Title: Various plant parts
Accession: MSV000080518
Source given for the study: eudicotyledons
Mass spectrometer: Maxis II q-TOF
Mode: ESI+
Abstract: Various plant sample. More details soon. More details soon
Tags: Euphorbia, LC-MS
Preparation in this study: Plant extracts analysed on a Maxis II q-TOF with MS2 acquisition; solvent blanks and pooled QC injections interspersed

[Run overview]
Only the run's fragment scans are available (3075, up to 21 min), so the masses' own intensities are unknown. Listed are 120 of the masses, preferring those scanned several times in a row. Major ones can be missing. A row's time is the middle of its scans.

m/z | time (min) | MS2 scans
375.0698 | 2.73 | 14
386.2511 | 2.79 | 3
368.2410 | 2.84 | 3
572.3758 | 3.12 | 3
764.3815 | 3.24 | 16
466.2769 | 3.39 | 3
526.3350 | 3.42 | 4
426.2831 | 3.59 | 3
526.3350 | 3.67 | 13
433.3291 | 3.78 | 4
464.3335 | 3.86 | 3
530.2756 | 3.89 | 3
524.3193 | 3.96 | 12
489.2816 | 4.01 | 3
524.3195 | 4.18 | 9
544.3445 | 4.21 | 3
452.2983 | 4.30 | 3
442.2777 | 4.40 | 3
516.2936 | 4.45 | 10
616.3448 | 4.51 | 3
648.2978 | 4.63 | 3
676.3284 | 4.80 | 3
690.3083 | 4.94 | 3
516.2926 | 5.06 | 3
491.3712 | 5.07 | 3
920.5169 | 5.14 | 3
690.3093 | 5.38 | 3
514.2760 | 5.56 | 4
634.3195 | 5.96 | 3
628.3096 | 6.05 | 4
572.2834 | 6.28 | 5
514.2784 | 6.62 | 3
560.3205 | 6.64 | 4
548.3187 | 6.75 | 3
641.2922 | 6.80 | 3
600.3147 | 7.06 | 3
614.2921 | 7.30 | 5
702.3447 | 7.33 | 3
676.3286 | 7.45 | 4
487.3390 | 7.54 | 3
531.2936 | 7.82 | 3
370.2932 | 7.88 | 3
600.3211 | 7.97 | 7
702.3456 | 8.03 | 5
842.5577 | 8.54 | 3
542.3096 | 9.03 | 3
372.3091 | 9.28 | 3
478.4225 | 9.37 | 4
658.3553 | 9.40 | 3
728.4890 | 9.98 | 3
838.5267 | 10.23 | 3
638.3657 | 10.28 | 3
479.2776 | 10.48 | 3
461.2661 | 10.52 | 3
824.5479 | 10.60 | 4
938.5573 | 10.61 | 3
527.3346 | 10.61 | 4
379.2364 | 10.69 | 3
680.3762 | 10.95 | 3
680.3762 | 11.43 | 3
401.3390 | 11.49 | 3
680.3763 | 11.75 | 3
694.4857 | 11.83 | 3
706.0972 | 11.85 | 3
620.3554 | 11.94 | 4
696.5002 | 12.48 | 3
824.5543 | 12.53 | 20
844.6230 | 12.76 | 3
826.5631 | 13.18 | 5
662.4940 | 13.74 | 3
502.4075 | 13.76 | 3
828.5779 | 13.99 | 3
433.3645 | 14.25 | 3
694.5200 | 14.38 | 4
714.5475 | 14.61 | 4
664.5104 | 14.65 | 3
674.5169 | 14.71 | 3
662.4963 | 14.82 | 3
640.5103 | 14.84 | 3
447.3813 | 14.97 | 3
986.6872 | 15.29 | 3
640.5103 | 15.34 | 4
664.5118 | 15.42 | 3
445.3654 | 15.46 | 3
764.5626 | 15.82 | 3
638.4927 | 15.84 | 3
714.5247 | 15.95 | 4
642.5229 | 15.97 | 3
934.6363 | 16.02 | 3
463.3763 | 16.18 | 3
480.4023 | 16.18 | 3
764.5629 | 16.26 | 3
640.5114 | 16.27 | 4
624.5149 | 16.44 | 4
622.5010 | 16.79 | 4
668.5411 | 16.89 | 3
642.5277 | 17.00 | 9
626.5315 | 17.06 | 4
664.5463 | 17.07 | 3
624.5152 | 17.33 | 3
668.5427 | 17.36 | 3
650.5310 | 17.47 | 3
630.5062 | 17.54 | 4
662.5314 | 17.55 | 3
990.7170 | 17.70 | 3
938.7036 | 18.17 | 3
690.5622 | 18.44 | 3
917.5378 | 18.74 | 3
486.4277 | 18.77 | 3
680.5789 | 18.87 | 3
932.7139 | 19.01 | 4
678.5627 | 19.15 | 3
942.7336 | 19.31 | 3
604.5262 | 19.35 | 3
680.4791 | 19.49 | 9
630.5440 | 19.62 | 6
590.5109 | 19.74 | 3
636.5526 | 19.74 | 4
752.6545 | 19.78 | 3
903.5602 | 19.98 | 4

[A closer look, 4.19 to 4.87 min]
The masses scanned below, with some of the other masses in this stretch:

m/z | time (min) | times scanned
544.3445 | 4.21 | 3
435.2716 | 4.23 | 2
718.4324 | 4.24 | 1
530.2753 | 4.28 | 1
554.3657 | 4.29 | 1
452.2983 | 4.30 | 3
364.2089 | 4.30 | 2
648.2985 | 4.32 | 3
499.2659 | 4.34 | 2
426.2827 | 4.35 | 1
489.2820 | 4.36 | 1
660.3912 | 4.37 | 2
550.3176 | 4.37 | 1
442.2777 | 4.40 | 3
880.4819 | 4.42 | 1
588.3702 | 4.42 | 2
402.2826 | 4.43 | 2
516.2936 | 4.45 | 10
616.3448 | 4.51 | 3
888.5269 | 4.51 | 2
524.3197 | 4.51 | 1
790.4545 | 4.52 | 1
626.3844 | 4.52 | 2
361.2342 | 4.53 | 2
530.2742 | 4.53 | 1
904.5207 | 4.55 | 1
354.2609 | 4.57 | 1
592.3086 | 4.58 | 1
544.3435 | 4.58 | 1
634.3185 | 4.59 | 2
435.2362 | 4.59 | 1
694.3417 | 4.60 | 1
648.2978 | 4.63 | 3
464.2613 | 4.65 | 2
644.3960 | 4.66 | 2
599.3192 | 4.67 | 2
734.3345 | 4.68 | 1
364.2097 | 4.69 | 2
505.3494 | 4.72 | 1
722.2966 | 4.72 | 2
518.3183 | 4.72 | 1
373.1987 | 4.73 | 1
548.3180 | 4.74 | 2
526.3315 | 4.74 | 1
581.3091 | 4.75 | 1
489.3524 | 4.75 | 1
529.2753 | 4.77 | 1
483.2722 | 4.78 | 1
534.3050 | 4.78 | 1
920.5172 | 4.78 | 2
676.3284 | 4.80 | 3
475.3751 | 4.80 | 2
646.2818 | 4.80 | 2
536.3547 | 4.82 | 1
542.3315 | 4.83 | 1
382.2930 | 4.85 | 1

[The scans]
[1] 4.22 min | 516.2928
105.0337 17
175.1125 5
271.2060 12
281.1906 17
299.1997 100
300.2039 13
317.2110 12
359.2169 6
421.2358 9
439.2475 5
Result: Likely formula C29H38O7 ([M+NH4]+, ion C29H42NO7+). (p = 0.99).
Peaks:
105.0337 = C7H5O+
271.2060 = C19H27O+
281.1906 = C20H25O+
299.1997 = C20H27O2+
317.2110 = C20H29O3+ (C9H13NO4 lost)
421.2358 = C27H33O4+
439.2475 = C27H35O5+ (C2H7NO2 lost)

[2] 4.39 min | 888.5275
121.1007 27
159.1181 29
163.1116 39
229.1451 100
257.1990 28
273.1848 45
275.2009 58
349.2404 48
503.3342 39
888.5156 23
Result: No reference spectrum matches. Formula: undetermined. By mass alone: 163.1116 C11H15O+.

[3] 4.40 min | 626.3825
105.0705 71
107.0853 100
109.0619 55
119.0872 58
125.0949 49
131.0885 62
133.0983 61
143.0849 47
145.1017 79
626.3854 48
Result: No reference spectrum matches. Formula: undetermined. By mass alone: 143.0849 C11H11+, 107.0853 C8H11+, 105.0705 C8H9+.

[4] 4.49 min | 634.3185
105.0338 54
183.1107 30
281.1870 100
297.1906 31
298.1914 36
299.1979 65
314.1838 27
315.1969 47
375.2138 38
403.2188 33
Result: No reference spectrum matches. Formula: undetermined.

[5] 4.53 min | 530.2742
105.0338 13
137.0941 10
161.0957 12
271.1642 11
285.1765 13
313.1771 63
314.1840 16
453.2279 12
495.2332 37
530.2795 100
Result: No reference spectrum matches. Formula: undetermined.

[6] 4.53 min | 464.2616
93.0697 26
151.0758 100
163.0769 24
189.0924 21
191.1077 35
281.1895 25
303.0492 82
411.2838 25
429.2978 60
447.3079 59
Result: Best ion formula, uncertain: C25H38NO7+. Much of the strong signal is not assigned to this ion.

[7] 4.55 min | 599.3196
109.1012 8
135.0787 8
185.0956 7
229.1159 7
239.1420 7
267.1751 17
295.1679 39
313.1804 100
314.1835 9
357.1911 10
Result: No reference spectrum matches. Formula: undetermined. By mass alone: 109.1012 C8H13+.

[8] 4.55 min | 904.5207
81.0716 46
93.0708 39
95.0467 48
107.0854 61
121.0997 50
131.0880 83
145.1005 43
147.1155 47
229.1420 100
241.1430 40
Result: Best ion formula, uncertain: C45H78NO17+.

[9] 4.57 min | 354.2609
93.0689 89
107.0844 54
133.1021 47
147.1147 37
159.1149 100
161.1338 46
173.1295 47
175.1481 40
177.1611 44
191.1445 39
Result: Best ion formula, uncertain: C20H36NO4+.

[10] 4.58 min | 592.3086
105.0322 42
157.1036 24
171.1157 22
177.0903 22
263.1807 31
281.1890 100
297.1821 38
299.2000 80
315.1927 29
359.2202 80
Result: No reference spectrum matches. Formula: undetermined. By mass alone: 171.1157 C13H15+.

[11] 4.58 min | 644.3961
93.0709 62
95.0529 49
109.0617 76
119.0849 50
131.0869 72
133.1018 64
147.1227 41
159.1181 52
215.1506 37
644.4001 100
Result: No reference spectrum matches. Formula: undetermined. By mass alone: 119.0849 C9H11+.

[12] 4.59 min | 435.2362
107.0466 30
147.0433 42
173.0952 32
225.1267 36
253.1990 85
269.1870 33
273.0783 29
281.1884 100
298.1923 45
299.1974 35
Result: Best ion formula, uncertain: C24H35O7+.

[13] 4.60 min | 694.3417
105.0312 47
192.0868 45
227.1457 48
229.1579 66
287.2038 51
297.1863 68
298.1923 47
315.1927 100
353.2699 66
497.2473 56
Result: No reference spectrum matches. Formula: undetermined.

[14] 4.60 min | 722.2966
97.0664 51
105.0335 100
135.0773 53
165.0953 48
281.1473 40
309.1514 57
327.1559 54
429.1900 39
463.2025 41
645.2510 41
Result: Best ion formula, uncertain: C35H48NO15+.

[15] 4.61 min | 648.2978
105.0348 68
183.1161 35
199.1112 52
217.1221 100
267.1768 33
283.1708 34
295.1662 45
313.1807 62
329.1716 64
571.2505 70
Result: Likely formula C33H42O12 ([M+NH4]+, ion C33H46NO12+). (p = 0.79).
Peaks:
183.1161 = C14H15+
199.1112 = C14H15O+
217.1221 = C14H17O2+
313.1807 = C20H25O3+
571.2505 = C31H39O10+ (C2H7NO2 lost)
Structure candidates for C33H42O12 [M+NH4]+, most likely first:
CC(=O)OC1CC2(O)C(OC(=O)c3ccccc3)C3C4(OC(C)=O)COC4CC(O)C3(C)C(O)C(OC(C)=O)C(=C1C)C2(C)C, p=18%
Trigonosin D, C=C(C)C1(OC(=O)c2ccccc2)C(OC(C)=O)C(C)C2(O)C(C(OC(C)=O)C3(C)OC4(C(O)C(C)CC24)C3O)C1OC(C)=O, p=9%
none of these, p=73%

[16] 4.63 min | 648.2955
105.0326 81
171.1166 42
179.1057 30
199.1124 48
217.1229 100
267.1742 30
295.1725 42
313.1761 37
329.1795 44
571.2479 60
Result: Likely formula C33H42O12 ([M+NH4]+, ion C33H46NO12+). (p = 0.87).
Peaks:
105.0326 = C7H5O+
171.1166 = C13H15+
179.1057 = C11H15O2+
199.1124 = C14H15O+
217.1229 = C14H17O2+
267.1742 = C19H23O+
295.1725 = C13H27O7+
329.1795 = C13H29O9+

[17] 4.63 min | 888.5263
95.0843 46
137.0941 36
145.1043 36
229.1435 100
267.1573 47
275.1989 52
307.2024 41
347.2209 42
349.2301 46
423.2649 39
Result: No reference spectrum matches. Formula: undetermined.

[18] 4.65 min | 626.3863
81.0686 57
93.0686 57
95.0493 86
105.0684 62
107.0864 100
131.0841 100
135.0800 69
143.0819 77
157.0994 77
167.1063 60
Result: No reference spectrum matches. Formula: undetermined. By mass alone: 95.0493 C6H7O+.

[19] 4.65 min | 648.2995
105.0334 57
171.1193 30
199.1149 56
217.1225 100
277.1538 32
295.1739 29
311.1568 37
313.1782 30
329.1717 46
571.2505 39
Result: Composition C33H46NO12+; not identified further. This scan alone may not settle the call. (p = 0.94).
Peaks:
105.0334 = C7H5O+
217.1225 = C14H17O2+
295.1739 = C13H27O7+
313.1782 = C20H25O3+
571.2505 = C31H39O10+ (C2H7NO2 lost)

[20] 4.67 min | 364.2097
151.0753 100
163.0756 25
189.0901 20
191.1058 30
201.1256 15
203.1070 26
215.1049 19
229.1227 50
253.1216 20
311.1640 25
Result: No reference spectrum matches. Ranked ion formulas (unconfirmed): C20H30NO5+, score 0.69. If C20H30NO5+: assigned ions: 311.1640 C20H23O3+, 253.1216 C17H17O2+, 229.1227 C15H17O2+, 215.1049 C14H15O2+, 203.1070 C13H15O2+, 201.1256 C14H17O+, 191.1058 C12H15O2+, 189.0901 C12H13O2+, 163.0756 C10H11O2+, 151.0753 C9H11O2+.

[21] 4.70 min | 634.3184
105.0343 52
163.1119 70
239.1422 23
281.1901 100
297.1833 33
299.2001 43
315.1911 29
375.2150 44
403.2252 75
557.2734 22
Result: Likely formula C33H44O11 ([M+NH4]+, ion C33H48NO11+). (p = 0.95).
Peaks:
163.1119 = C11H15O+
239.1422 = C17H19O+
281.1901 = C20H25O+
297.1833 = C20H25O2+
299.2001 = C20H27O2+
375.2150 = C22H31O5+
557.2734 = C31H41O9+ (C2H7NO2 lost)

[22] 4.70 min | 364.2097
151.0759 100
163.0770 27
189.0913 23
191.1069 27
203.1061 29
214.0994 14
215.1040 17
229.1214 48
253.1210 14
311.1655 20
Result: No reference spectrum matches. Formula: undetermined. By mass alone: 151.0759 C9H11O2+.

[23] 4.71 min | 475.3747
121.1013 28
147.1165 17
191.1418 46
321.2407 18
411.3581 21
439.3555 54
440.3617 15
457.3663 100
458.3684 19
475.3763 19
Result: Composition C30H51O4+; not identified further. (p = 1.00).
Peaks:
191.1418 = C13H19O+
321.2407 = C20H33O3+ (C10H18O lost)
439.3555 = C30H47O2+ (2 H2O lost)
457.3663 = C30H49O3+ (H2O lost)
475.3763 = C30H51O4+ (precursor)

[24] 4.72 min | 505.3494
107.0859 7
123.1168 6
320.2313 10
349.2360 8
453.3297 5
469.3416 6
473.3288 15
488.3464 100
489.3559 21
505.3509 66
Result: Best ion formula, uncertain: C30H49O6+. (p = 0.56).
Peaks:
107.0859 = C8H11+
123.1168 = C9H15+
349.2360 = C21H33O4+ (C9H16O2 lost)
488.3464 = C30H48O5+•
505.3509 = C30H49O6+ (precursor)

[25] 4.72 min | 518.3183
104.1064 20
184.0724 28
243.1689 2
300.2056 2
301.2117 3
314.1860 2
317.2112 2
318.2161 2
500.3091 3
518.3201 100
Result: Best ion formula, uncertain: C24H50NNaO7P+. (p = 0.57).
Peaks:
104.1064 = C5H14NO+
314.1860 = C14H30NNaO3P+
318.2161 = C14H34NNaO3P+
500.3091 = C24H48NNaO6P+ (H2O lost)
518.3201 = C24H50NNaO7P+ (precursor)

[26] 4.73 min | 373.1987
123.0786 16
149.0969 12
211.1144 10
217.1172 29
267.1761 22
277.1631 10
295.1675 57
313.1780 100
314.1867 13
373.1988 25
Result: Composition C22H29O5+; not identified further. This scan alone may not settle the call. (p = 0.92).
Peaks:
295.1675 = C20H23O2+ (C2H6O3 lost)
313.1780 = C20H25O3+ (C2H4O2 lost)
314.1867 = C20H26O3+•
373.1988 = C22H29O5+ (precursor)

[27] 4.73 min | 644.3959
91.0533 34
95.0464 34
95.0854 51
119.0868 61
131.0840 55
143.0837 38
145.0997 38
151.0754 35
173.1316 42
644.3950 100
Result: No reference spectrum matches. Formula: undetermined. By mass alone: 173.1316 C13H17+, 95.0854 C7H11+, 91.0533 C7H7+. Possible markers: 91.0533 (benzyl or tropylium).

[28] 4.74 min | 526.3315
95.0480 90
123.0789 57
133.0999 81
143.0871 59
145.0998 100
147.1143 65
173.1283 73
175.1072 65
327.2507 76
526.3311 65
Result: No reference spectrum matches. Formula: undetermined.

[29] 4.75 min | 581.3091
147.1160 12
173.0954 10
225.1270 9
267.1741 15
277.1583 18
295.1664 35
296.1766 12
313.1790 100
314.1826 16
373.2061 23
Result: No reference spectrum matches. Formula: undetermined.

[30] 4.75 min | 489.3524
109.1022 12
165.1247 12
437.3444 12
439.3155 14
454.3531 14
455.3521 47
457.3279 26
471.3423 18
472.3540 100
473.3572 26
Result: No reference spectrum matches. Formula: undetermined. Precursor loses H2O to 471.3423, CH4O to 457.3279.

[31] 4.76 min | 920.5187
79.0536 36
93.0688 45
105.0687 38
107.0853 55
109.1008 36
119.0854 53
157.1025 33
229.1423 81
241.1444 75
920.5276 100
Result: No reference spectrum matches. Formula: undetermined. By mass alone: 119.0854 C9H11+, 109.1008 C8H13+, 107.0853 C8H11+, 105.0687 C8H9+, 93.0688 C7H9+, 79.0536 C6H7+.

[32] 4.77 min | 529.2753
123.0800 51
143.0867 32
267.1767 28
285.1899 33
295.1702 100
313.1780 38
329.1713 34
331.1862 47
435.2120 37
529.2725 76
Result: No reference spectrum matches. Formula: undetermined.

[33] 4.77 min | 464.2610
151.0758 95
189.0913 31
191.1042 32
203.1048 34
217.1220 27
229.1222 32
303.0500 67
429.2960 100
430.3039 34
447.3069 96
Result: Best ion formula, uncertain: C25H38NO7+. Much of the strong signal is not assigned to this ion.

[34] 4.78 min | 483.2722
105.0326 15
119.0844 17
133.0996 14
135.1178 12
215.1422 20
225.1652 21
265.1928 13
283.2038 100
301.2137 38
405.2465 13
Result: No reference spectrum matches. Formula: undetermined. By mass alone: 119.0844 C9H11+.

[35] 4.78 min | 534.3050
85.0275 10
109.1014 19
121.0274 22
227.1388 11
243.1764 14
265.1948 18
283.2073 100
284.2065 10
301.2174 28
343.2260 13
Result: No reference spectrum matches. Formula: undetermined. By mass alone: 109.1014 C8H13+, 85.0275 C4H5O2+.

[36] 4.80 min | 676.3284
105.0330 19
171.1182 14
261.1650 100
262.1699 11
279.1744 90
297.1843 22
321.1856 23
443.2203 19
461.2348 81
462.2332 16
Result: Likely formula C35H46O12 ([M+NH4]+, ion C35H50NO12+). (p = 0.92).
Peaks:
105.0330 = C7H5O+
279.1744 = C20H23O+
297.1843 = C20H25O2+
321.1856 = C22H25O2+
461.2348 = C22H37O10+
462.2332 = C21H36NO10+

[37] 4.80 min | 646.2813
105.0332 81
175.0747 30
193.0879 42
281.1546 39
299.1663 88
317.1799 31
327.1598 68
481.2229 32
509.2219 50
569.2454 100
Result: Composition C33H44NO12+; not identified further. (p = 1.00).
Peaks:
105.0332 = C7H5O+
175.0747 = C11H11O2+
193.0879 = C14H11N+•
281.1546 = C19H21O2+
299.1663 = C22H21N+•
327.1598 = C20H23O4+
509.2219 = C25H35NO10+•
569.2454 = C27H39NO12+•

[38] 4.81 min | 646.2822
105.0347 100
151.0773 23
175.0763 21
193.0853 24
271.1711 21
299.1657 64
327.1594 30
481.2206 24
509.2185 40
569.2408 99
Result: Composition C33H44NO12+; not identified further.

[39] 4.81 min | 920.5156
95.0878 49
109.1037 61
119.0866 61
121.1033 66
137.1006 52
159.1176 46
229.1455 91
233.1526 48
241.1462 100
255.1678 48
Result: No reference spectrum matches. Formula: undetermined.

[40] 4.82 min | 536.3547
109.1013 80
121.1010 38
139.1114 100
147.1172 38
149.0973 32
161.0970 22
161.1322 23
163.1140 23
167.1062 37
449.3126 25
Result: Best ion formula, uncertain: C30H50NO7+. (p = 0.56).
Peaks:
109.1013 = C8H13+
139.1114 = C9H15O+
167.1062 = C10H15O2+
449.3126 = C26H43NO5+•

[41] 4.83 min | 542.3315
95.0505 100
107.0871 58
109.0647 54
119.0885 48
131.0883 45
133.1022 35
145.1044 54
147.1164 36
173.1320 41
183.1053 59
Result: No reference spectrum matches. Formula: undetermined. By mass alone: 173.1320 C13H17+, 109.0647 C7H9O+.

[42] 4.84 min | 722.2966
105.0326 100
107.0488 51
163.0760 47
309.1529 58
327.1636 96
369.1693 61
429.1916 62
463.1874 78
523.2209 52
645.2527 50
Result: Best ion formula, uncertain: C35H48NO15+. (p = 0.81).
Peaks:
105.0326 = C7H5O+
107.0488 = C7H7O+
309.1529 = C13H25O8+
327.1636 = C13H27O9+
369.1693 = C22H25O5+
429.1916 = C24H29O7+
523.2209 = C29H33NO8+•
645.2527 = C33H41O13+ (C2H7NO2 lost)

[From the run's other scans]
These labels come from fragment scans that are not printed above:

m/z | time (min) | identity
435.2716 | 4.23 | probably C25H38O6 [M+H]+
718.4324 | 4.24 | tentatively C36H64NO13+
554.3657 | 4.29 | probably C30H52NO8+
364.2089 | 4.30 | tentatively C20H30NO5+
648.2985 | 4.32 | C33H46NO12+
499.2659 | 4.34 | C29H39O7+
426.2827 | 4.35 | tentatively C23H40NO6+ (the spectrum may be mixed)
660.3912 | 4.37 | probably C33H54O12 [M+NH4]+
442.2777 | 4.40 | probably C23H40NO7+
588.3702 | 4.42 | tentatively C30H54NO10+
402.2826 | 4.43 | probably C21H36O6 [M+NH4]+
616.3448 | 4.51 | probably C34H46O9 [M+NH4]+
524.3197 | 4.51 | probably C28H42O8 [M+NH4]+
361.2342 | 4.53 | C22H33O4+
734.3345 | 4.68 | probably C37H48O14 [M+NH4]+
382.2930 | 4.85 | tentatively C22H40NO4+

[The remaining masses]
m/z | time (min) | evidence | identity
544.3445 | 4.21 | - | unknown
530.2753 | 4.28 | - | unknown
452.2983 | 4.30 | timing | probably [M+NH4]+ of the molecule that gives 435.2716 (C25H38O6)
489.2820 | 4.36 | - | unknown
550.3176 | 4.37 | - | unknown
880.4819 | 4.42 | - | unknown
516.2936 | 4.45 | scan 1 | probably C29H38O7 [M+NH4]+
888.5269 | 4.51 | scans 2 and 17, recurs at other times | unknown (perhaps background, or a peak's tail)
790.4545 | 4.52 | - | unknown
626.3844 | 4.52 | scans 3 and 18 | unknown
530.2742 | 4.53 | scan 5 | unknown
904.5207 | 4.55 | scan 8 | tentatively C45H78NO17+
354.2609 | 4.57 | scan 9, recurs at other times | tentatively C20H36NO4+ (perhaps background, or a peak's tail)
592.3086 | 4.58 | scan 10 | unknown
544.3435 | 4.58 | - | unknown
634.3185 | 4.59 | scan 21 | probably C33H44O11 [M+NH4]+
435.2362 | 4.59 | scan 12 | tentatively C24H35O7+
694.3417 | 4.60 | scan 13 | unknown
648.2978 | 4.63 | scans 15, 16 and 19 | probably C33H42O12 [M+NH4]+
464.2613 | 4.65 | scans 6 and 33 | tentatively C25H38NO7+ (the spectrum may be mixed)
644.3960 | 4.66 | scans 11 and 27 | unknown
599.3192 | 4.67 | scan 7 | unknown
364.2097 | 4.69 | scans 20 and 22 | unknown
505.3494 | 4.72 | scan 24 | tentatively C30H49O6+
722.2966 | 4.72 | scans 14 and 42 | tentatively C35H48NO15+
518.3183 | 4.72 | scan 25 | tentatively C24H50NNaO7P+
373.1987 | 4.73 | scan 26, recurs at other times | probably C22H29O5+ (perhaps background, or a peak's tail)
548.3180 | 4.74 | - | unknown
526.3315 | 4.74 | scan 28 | unknown
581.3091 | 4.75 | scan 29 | unknown
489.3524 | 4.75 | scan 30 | unknown
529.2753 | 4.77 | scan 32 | unknown
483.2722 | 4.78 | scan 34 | unknown
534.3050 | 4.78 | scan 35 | unknown
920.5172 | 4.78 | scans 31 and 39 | unknown
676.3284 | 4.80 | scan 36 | probably C35H46O12 [M+NH4]+
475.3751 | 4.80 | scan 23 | C30H51O4+
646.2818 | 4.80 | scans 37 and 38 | C33H44NO12+
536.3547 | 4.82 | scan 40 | tentatively C30H50NO7+
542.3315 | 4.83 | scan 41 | unknown

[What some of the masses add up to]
- At 4.23 min, 2 masses probably come from one molecule, C25H38O6: 435.2716 [M+H]+ and 452.2983 [M+NH4]+.